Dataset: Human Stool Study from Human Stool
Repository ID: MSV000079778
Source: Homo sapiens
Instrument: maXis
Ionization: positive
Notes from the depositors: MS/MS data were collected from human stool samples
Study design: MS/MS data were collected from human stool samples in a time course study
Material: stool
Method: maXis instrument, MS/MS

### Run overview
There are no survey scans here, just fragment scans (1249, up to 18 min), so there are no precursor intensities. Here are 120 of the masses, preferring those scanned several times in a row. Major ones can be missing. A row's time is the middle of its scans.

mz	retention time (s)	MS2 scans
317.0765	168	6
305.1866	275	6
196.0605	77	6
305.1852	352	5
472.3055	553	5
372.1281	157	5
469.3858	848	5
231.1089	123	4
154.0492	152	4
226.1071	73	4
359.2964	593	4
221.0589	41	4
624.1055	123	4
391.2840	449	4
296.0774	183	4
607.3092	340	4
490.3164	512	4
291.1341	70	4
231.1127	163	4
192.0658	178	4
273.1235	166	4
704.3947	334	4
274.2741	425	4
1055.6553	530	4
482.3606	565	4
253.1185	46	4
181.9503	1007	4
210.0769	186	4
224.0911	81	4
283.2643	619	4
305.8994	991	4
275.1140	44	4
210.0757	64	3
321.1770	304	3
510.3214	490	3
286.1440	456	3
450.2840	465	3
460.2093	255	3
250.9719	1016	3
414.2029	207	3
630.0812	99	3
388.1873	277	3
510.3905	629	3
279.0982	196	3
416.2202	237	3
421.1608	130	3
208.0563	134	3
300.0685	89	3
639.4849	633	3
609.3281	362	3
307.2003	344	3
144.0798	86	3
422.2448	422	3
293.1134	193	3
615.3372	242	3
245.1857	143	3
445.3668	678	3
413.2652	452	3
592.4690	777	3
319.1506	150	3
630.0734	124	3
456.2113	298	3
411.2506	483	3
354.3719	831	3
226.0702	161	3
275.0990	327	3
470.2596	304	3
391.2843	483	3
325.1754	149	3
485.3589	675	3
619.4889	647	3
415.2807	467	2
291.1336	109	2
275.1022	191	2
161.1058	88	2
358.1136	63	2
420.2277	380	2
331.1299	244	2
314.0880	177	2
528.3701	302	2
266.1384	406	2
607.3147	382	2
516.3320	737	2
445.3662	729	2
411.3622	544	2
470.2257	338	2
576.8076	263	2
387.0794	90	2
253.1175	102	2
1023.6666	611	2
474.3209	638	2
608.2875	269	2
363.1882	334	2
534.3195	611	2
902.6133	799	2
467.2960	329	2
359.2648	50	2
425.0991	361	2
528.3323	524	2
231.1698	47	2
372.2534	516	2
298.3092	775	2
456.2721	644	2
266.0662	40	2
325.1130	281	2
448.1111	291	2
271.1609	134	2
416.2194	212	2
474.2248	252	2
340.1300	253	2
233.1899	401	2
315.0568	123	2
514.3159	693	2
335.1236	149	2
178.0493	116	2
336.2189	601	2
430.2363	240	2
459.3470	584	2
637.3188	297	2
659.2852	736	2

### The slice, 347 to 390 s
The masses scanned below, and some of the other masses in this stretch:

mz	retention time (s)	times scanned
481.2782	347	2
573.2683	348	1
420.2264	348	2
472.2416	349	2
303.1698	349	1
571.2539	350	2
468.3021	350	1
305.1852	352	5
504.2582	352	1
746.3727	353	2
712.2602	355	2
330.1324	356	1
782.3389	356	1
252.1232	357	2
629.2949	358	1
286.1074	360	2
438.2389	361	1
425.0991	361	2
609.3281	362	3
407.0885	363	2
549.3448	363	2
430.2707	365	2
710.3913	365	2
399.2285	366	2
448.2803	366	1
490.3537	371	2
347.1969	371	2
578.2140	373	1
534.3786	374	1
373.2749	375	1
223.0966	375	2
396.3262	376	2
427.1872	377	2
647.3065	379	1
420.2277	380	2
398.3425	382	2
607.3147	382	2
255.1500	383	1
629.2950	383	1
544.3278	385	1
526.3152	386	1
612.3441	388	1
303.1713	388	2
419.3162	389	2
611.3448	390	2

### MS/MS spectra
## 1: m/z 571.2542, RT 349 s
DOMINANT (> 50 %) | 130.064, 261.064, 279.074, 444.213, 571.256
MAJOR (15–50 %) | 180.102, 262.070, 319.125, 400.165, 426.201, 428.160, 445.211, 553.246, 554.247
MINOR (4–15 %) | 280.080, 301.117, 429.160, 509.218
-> C32H35N4O6+; most likely C32H34N4O6 as [M+H]+. No structure assigned. Confidence 0.74.
Fragment ions: m/z 130.064 C9H8N+; m/z 180.102 C10H14NO2+; m/z 261.064 C16H9N2O2+; m/z 301.117 C16H17N2O4+; m/z 429.160 C29H21N2O2+; m/z 509.218 C30H29N4O4+ (C2H6O2 lost); m/z 553.246 C32H33N4O5+ (H2O lost); m/z 571.256 precursor

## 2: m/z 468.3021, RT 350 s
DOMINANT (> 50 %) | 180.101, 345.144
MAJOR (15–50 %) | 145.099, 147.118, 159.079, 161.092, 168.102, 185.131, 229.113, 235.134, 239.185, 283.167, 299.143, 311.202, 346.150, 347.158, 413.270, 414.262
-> Ion formula probably C27H43NNaO4+. Another ion of the same compound would help confirm this. Confidence 0.60.
Fragment ions: m/z 147.118 C11H15+; m/z 161.092 C9H14NaO+; m/z 168.102 C9H14NO2+; m/z 180.101 C10H14NO2+; m/z 235.134 C14H19O3+; m/z 311.202 C21H27O2+

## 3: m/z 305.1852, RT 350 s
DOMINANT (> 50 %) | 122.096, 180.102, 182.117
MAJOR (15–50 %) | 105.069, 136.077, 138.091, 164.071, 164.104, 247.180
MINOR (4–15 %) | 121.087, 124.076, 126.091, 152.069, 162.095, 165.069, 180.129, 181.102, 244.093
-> Ranked ion formulas (unconfirmed): C17H25N2O3+, score 0.49.

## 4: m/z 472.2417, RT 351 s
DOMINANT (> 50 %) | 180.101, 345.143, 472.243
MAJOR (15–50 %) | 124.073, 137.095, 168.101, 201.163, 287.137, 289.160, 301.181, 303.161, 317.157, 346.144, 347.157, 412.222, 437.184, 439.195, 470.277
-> C25H34N3O6+; most likely C25H33N3O6 as [M+H]+. No structure assigned. This scan alone may not settle the call. Confidence 0.83.
Fragment ions: m/z 124.073 C7H10NO+; m/z 137.095 C9H13O+; m/z 168.101 C9H14NO2+; m/z 180.101 C10H14NO2+; m/z 201.163 C15H21+; m/z 287.137 C16H19N2O3+; m/z 289.160 C21H21O+; m/z 345.143 C18H21N2O5+; m/z 347.157 C18H23N2O5+; m/z 412.222 C23H30N3O4+ (C2H4O2 lost); m/z 472.243 precursor

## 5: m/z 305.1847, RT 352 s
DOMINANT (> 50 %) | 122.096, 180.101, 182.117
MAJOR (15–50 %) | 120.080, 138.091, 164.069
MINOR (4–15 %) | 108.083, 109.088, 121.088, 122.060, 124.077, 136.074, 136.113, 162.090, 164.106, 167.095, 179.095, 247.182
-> Small ions: 136.113 C9H14N+. Ranked ion formulas (unconfirmed): C17H25N2O3+, score 0.47.

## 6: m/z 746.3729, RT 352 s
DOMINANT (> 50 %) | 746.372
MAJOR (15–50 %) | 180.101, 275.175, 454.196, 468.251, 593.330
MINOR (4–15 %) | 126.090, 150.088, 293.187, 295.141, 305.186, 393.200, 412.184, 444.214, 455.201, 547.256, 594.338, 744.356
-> Ranked ion formulas (unconfirmed): C39H56NO13+, score 0.13.

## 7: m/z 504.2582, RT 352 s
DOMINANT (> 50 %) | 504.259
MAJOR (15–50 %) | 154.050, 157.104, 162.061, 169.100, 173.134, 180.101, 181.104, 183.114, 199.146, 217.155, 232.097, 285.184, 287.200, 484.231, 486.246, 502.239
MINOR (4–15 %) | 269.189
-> Neutral losses: H2O to 486.246.

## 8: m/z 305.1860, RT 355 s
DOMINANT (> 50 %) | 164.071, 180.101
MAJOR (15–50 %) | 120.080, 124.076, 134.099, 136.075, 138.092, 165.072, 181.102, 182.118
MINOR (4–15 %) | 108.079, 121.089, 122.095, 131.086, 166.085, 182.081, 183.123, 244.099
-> Ranked ion formulas (unconfirmed): C17H25N2O3+, score 0.44.

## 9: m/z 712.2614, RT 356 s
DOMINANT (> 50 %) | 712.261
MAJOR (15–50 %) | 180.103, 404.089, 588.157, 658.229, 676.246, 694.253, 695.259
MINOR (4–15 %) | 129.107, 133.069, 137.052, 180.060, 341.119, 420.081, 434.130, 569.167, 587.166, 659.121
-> Formula only (level 4): C33H40F3N3O11, [M+H]+.
Fragment ions: m/z 129.107 C8H14F+; m/z 658.229 C33H35F3N3O8+ (3 H2O lost); m/z 676.246 C33H37F3N3O9+ (2 H2O lost); m/z 694.253 C33H39F3N3O10+ (H2O lost); m/z 712.261 precursor

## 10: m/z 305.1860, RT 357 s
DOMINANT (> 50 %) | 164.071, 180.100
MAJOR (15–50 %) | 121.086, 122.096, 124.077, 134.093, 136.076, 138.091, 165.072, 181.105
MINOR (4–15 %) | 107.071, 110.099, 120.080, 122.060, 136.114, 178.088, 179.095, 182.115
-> Ranked ion formulas (unconfirmed): C17H25N2O3+, score 0.86. Top candidate: [M+H]+ of C17H24N2O3. Under C17H25N2O3+: fragments: 182.115 C10H16NO2+, 180.100 C10H14NO2+, 164.071 C9H10NO2+, 138.091 C8H12NO+, 136.076 C8H10NO+, 124.077 C7H10NO+, 122.096 C8H12N+, 122.060 C7H8NO+, 121.086 C5H13O3+, 120.080 C8H10N+, 107.071 C4H11O3+.

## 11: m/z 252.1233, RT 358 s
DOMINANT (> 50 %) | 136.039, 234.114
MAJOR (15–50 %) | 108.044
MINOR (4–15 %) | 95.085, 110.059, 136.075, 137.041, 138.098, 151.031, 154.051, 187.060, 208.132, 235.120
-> C13H18NO4+; most likely C13H17NO4 as [M+H]+. No structure assigned. Confidence 0.95.
Chance of each structure for C13H17NO4 [M+H]+: 2-hydroxy-5-(3-methylpentanoylamino)benzoic acid, CCC(C)CC(=O)Nc1ccc(O)c(C(=O)O)c1 0.18; 5-(hexanoylamino)-2-hydroxybenzoic acid, CCCCCC(=O)Nc1ccc(O)c(C(=O)O)c1 0.14; none of these 0.68
Fragment ions: m/z 95.085 C7H11+; m/z 108.044 C6H6NO+; m/z 110.059 C6H8NO+; m/z 136.039 C7H6NO2+; m/z 136.075 C8H10NO+; m/z 154.051 C7H8NO3+ (C6H10O lost); m/z 208.132 C12H18NO2+ (CO2 lost); m/z 234.114 C13H16NO3+ (H2O lost)

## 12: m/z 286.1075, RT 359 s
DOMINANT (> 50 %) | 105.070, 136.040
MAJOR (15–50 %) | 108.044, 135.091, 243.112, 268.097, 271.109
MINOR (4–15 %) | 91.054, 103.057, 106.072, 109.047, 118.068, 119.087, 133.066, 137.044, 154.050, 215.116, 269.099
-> C16H16NO4+; most likely C16H15NO4 as [M+H]+. No structure assigned. Confidence 0.81.
Fragment ions: m/z 91.054 C7H7+; m/z 105.070 C8H9+; m/z 108.044 C6H6NO+; m/z 133.066 C9H9O+; m/z 136.040 C7H6NO2+; m/z 154.050 C7H8NO3+; m/z 268.097 C16H14NO3+ (H2O lost)

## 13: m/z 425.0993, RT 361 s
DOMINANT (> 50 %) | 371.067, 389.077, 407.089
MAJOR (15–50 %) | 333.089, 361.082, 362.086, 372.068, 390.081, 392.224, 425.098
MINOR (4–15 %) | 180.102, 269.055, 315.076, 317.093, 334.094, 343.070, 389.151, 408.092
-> C21H17N2O8+; most likely C21H16N2O8 as [M+H]+. No structure assigned. Confidence 0.91. Likely class: Benzene and substituted derivatives.
Fragment ions: m/z 269.055 C14H9N2O4+; m/z 315.076 C19H11N2O3+; m/z 317.093 C19H13N2O3+; m/z 333.089 C19H13N2O4+ (C2H4O4 lost); m/z 343.070 C20H11N2O4+; m/z 361.082 C20H13N2O5+ (CH2O2 + H2O lost); m/z 371.067 C21H11N2O5+ (3 H2O lost); m/z 389.077 C21H13N2O6+ (2 H2O lost); m/z 407.089 C21H15N2O7+ (H2O lost); m/z 425.098 precursor

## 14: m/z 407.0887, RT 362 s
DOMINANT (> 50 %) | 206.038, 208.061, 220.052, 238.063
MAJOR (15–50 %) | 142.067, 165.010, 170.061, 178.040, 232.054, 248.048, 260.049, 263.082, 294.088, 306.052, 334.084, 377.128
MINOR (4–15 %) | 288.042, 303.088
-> Ion formula probably C21H15N2O7+. Another ion of the same compound would help confirm this. Confidence 0.81.
Fragment ions: m/z 142.067 C10H8N+; m/z 170.061 C11H8NO+; m/z 263.082 C16H11N2O2+

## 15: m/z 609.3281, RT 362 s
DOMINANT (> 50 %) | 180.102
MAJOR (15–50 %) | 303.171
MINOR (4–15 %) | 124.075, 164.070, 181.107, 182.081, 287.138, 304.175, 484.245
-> C33H45N4O7+; most likely C33H44N4O7 as [M+H]+. No structure assigned. Confidence 0.86.
Fragment ions: m/z 124.075 C7H10NO+; m/z 164.070 C9H10NO2+; m/z 180.102 C10H14NO2+; m/z 182.081 C9H12NO3+; m/z 287.138 C16H19N2O3+

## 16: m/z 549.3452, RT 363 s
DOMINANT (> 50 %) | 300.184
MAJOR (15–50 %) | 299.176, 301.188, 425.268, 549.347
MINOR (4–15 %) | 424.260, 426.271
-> C32H45N4O4+; most likely C32H44N4O4 as [M+H]+. No structure assigned. This scan alone may not settle the call. Confidence 0.86.
Fragment ions: m/z 425.268 C27H37O4+; m/z 549.347 precursor

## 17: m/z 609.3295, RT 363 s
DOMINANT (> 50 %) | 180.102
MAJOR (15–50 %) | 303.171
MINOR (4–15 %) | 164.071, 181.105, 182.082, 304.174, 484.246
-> C33H45N4O7+; most likely C33H44N4O7 as [M+H]+. No structure assigned. Confidence 0.87.
Fragment ions: m/z 164.071 C9H10NO2+; m/z 180.102 C10H14NO2+; m/z 182.082 C9H12NO3+

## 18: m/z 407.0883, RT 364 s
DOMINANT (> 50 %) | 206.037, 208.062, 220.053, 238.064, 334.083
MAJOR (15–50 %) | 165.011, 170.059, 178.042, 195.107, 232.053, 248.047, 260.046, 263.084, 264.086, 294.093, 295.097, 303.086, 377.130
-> Ion formula probably C21H15N2O7+. Another ion of the same compound would help confirm this. Confidence 0.84.
Fragment ions: m/z 170.059 C11H8NO+

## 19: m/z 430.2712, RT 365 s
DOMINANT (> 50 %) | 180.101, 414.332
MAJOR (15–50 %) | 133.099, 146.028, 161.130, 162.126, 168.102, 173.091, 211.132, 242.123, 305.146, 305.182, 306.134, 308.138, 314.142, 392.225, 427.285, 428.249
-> Unassigned.

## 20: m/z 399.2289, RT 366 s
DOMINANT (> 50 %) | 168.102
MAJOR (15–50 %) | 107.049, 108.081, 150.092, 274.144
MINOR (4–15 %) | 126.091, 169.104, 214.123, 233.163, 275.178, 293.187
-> C23H31N2O4+; most likely C23H30N2O4 as [M+H]+. No structure assigned. Confidence 0.84.
Fragment ions: m/z 107.049 C7H7O+; m/z 108.081 C7H10N+; m/z 126.091 C7H12NO+; m/z 150.092 C9H12NO+; m/z 168.102 C9H14NO2+; m/z 214.123 C14H16NO+; m/z 233.163 C14H21N2O+; m/z 274.144 C16H20NO3+; m/z 275.178 C21H23+

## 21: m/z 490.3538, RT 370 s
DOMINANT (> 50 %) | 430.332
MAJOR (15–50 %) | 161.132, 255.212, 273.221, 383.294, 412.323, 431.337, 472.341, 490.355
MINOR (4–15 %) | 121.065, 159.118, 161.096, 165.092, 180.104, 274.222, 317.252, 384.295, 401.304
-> Ion formula probably C29H48NO5+. This scan alone may not settle the call. Confidence 0.76.
Fragment ions: m/z 121.065 C8H9O+; m/z 159.118 C12H15+; m/z 161.096 C11H13O+; m/z 161.132 C12H17+; m/z 165.092 C10H13O2+; m/z 255.212 C19H27+; m/z 273.221 C19H29O+; m/z 383.294 C26H39O2+; m/z 401.304 C26H41O3+ (C3H7NO2 lost); m/z 412.323 C27H42NO2+ (C2H6O3 lost); m/z 430.332 C27H44NO3+ (C2H4O2 lost); m/z 472.341 C29H46NO4+ (H2O lost); m/z 490.355 precursor

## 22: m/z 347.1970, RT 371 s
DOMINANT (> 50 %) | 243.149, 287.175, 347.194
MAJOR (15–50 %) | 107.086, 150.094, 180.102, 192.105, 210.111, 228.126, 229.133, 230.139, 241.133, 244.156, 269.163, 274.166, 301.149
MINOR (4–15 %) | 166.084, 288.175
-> Ion formula probably C19H27N2O4+. Confidence 0.66.
Fragment ions: m/z 107.086 C8H11+; m/z 166.084 C9H12NO2+; m/z 180.102 C10H14NO2+; m/z 210.111 C11H16NO3+; m/z 229.133 C14H17N2O+; m/z 230.139 C11H20NO4+; m/z 241.133 C15H17N2O+; m/z 243.149 C15H19N2O+; m/z 244.156 C12H22NO4+; m/z 269.163 C17H21N2O+ (C2H6O3 lost); m/z 287.175 C17H23N2O2+ (C2H4O2 lost); m/z 347.194 precursor

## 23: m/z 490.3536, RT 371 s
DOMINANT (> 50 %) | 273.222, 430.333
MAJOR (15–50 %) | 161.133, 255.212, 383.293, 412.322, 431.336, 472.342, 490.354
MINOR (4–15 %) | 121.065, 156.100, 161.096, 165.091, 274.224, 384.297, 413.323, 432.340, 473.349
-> Ion formula C29H48NO5+; adduct and structure open. Confidence 1.00.
Fragment ions: m/z 121.065 C8H9O+; m/z 156.100 C8H14NO2+; m/z 161.096 C11H13O+; m/z 161.133 C12H17+; m/z 165.091 C10H13O2+; m/z 255.212 C19H27+; m/z 273.222 C19H29O+; m/z 383.293 C26H39O2+; m/z 412.322 C27H42NO2+ (C2H6O3 lost); m/z 413.323 C24H45O5+ (C5H3N lost); m/z 430.333 C27H44NO3+ (C2H4O2 lost); m/z 472.342 C29H46NO4+ (H2O lost); m/z 490.354 precursor

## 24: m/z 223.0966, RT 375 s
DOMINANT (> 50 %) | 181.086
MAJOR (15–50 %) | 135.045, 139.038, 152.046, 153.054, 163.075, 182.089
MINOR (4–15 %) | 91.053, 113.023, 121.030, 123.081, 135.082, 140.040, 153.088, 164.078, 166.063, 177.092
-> Ion formula C12H15O4+; adduct and structure open. Confidence 1.00.
Fragment ions: m/z 91.053 C7H7+; m/z 113.023 C5H5O3+; m/z 121.030 C7H5O2+; m/z 123.081 C8H11O+; m/z 135.045 C8H7O2+ (C4H8O2 lost); m/z 135.082 C9H11O+ (C3H4O3 lost); m/z 139.038 C7H7O3+ (C5H8O lost); m/z 153.054 C8H9O3+ (C4H6O lost); m/z 163.075 C10H11O2+ (C2H4O2 lost); m/z 177.092 C11H13O2+ (CH2O2 lost); m/z 181.086 C10H13O3+ (C2H2O lost)

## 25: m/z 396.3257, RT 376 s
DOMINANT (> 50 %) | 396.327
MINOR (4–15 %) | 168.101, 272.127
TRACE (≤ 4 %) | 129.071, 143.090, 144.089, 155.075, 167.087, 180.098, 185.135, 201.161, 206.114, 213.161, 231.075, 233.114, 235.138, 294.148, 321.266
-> No confident match or formula.

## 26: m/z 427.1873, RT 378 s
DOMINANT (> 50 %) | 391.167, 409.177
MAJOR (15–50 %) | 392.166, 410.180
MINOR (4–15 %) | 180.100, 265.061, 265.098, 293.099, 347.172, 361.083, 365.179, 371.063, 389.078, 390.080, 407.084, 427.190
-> C23H27N2O6+; most likely C23H26N2O6 as [M+H]+. No structure assigned. Confidence 0.91.
Fragment ions: m/z 180.100 C10H14NO2+; m/z 391.167 C23H23N2O4+ (2 H2O lost); m/z 409.177 C23H25N2O5+ (H2O lost); m/z 427.190 precursor

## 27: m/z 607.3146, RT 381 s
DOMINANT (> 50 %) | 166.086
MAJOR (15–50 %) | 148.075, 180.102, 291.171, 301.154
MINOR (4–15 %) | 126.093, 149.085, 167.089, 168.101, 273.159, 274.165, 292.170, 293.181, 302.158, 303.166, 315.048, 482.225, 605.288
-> C33H43N4O7+; most likely C33H42N4O7 as [M+H]+. No structure assigned. Confidence 0.92. Likely class: Tetrapyrroles and derivatives.
Fragment ions: m/z 126.093 C7H12NO+; m/z 148.075 C9H10NO+; m/z 166.086 C9H12NO2+; m/z 168.101 C9H14NO2+; m/z 180.102 C10H14NO2+; m/z 273.159 C16H21N2O2+; m/z 292.170 C20H22NO+; m/z 293.181 C11H25N4O5+; m/z 301.154 C17H21N2O3+; m/z 482.225 C26H32N3O6+

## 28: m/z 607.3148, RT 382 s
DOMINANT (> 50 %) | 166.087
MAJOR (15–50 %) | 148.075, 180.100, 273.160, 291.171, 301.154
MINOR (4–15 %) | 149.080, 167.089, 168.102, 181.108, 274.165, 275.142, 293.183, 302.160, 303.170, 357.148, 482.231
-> Ion formula probably C33H43N4O7+. Confidence 0.88.
Fragment ions: m/z 148.075 C9H10NO+; m/z 166.087 C9H12NO2+; m/z 168.102 C9H14NO2+; m/z 180.100 C10H14NO2+; m/z 275.142 C20H19O+; m/z 301.154 C17H21N2O3+; m/z 303.170 C17H23N2O3+

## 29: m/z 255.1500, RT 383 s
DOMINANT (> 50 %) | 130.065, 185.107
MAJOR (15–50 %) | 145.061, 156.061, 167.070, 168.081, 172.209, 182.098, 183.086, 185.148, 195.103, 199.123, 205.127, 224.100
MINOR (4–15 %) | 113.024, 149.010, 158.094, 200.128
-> Ion formula probably C16H19N2O+.

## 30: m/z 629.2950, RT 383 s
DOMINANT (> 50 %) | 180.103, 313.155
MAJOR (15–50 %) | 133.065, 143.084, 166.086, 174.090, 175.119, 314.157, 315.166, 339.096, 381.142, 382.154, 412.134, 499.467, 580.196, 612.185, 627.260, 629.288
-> Comes out with scan 27, and together they fit one molecule, C33H42N4O7, as [M+H]+ there and [M+Na]+ here. So this ion is probably C33H42N4NaO7+.
Fragment ions: m/z 133.065 C9H9O+; m/z 166.086 C9H12NO2+; m/z 180.103 C10H14NO2+; m/z 629.288 precursor

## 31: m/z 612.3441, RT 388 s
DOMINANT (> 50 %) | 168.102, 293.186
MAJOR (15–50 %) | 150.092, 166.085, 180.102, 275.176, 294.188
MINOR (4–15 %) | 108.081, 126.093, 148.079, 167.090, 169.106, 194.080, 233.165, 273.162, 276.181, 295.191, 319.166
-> C33H47N4O7+; most likely C33H46N4O7 as [M+H]+. No structure assigned. The selected precursor is its M+1 isotope peak. Confidence 0.77.

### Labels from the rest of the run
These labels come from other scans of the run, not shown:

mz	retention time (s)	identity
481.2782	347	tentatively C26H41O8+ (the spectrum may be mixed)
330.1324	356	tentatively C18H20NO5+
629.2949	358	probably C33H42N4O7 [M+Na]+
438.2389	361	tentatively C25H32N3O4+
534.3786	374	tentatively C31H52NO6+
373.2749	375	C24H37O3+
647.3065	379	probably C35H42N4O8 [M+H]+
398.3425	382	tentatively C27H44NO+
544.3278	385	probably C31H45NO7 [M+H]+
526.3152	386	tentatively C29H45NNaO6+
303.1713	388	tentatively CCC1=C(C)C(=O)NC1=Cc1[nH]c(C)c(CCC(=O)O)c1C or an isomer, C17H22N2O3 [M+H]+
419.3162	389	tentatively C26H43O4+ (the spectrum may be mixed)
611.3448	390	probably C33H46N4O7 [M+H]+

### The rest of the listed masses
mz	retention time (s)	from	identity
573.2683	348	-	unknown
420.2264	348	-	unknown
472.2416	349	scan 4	probably C25H33N3O6 [M+H]+
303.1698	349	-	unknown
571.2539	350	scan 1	probably C32H34N4O6 [M+H]+
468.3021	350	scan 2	tentatively C27H43NNaO4+
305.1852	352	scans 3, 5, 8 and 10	unknown
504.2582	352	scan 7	unknown
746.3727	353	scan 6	unknown
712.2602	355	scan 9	probably C33H40F3N3O11 [M+H]+
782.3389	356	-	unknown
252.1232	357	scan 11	probably C13H17NO4 [M+H]+
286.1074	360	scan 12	probably C16H15NO4 [M+H]+
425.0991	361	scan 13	probably C21H16N2O8 [M+H]+
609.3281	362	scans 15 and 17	probably C33H44N4O7 [M+H]+
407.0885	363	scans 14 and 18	tentatively C21H15N2O7+
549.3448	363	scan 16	probably C32H44N4O4 [M+H]+
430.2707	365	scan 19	unknown
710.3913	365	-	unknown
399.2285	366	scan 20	probably C23H30N2O4 [M+H]+
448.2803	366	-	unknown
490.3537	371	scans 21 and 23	tentatively C29H48NO5+
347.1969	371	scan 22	tentatively C19H27N2O4+
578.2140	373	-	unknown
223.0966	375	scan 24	C12H15O4+
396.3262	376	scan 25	unknown
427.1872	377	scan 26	probably C23H26N2O6 [M+H]+
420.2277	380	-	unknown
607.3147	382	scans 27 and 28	probably C33H42N4O7 [M+H]+
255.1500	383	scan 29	tentatively C16H19N2O+
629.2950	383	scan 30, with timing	probably [M+Na]+ of the molecule that gives 607.3147 (C33H42N4O7)
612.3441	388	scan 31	perhaps an isotope peak of C33H47N4O7+

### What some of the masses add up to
- At 382 s, 2 masses probably come from one molecule, C33H42N4O7: 607.3147 [M+H]+ and 629.2950 [M+Na]+.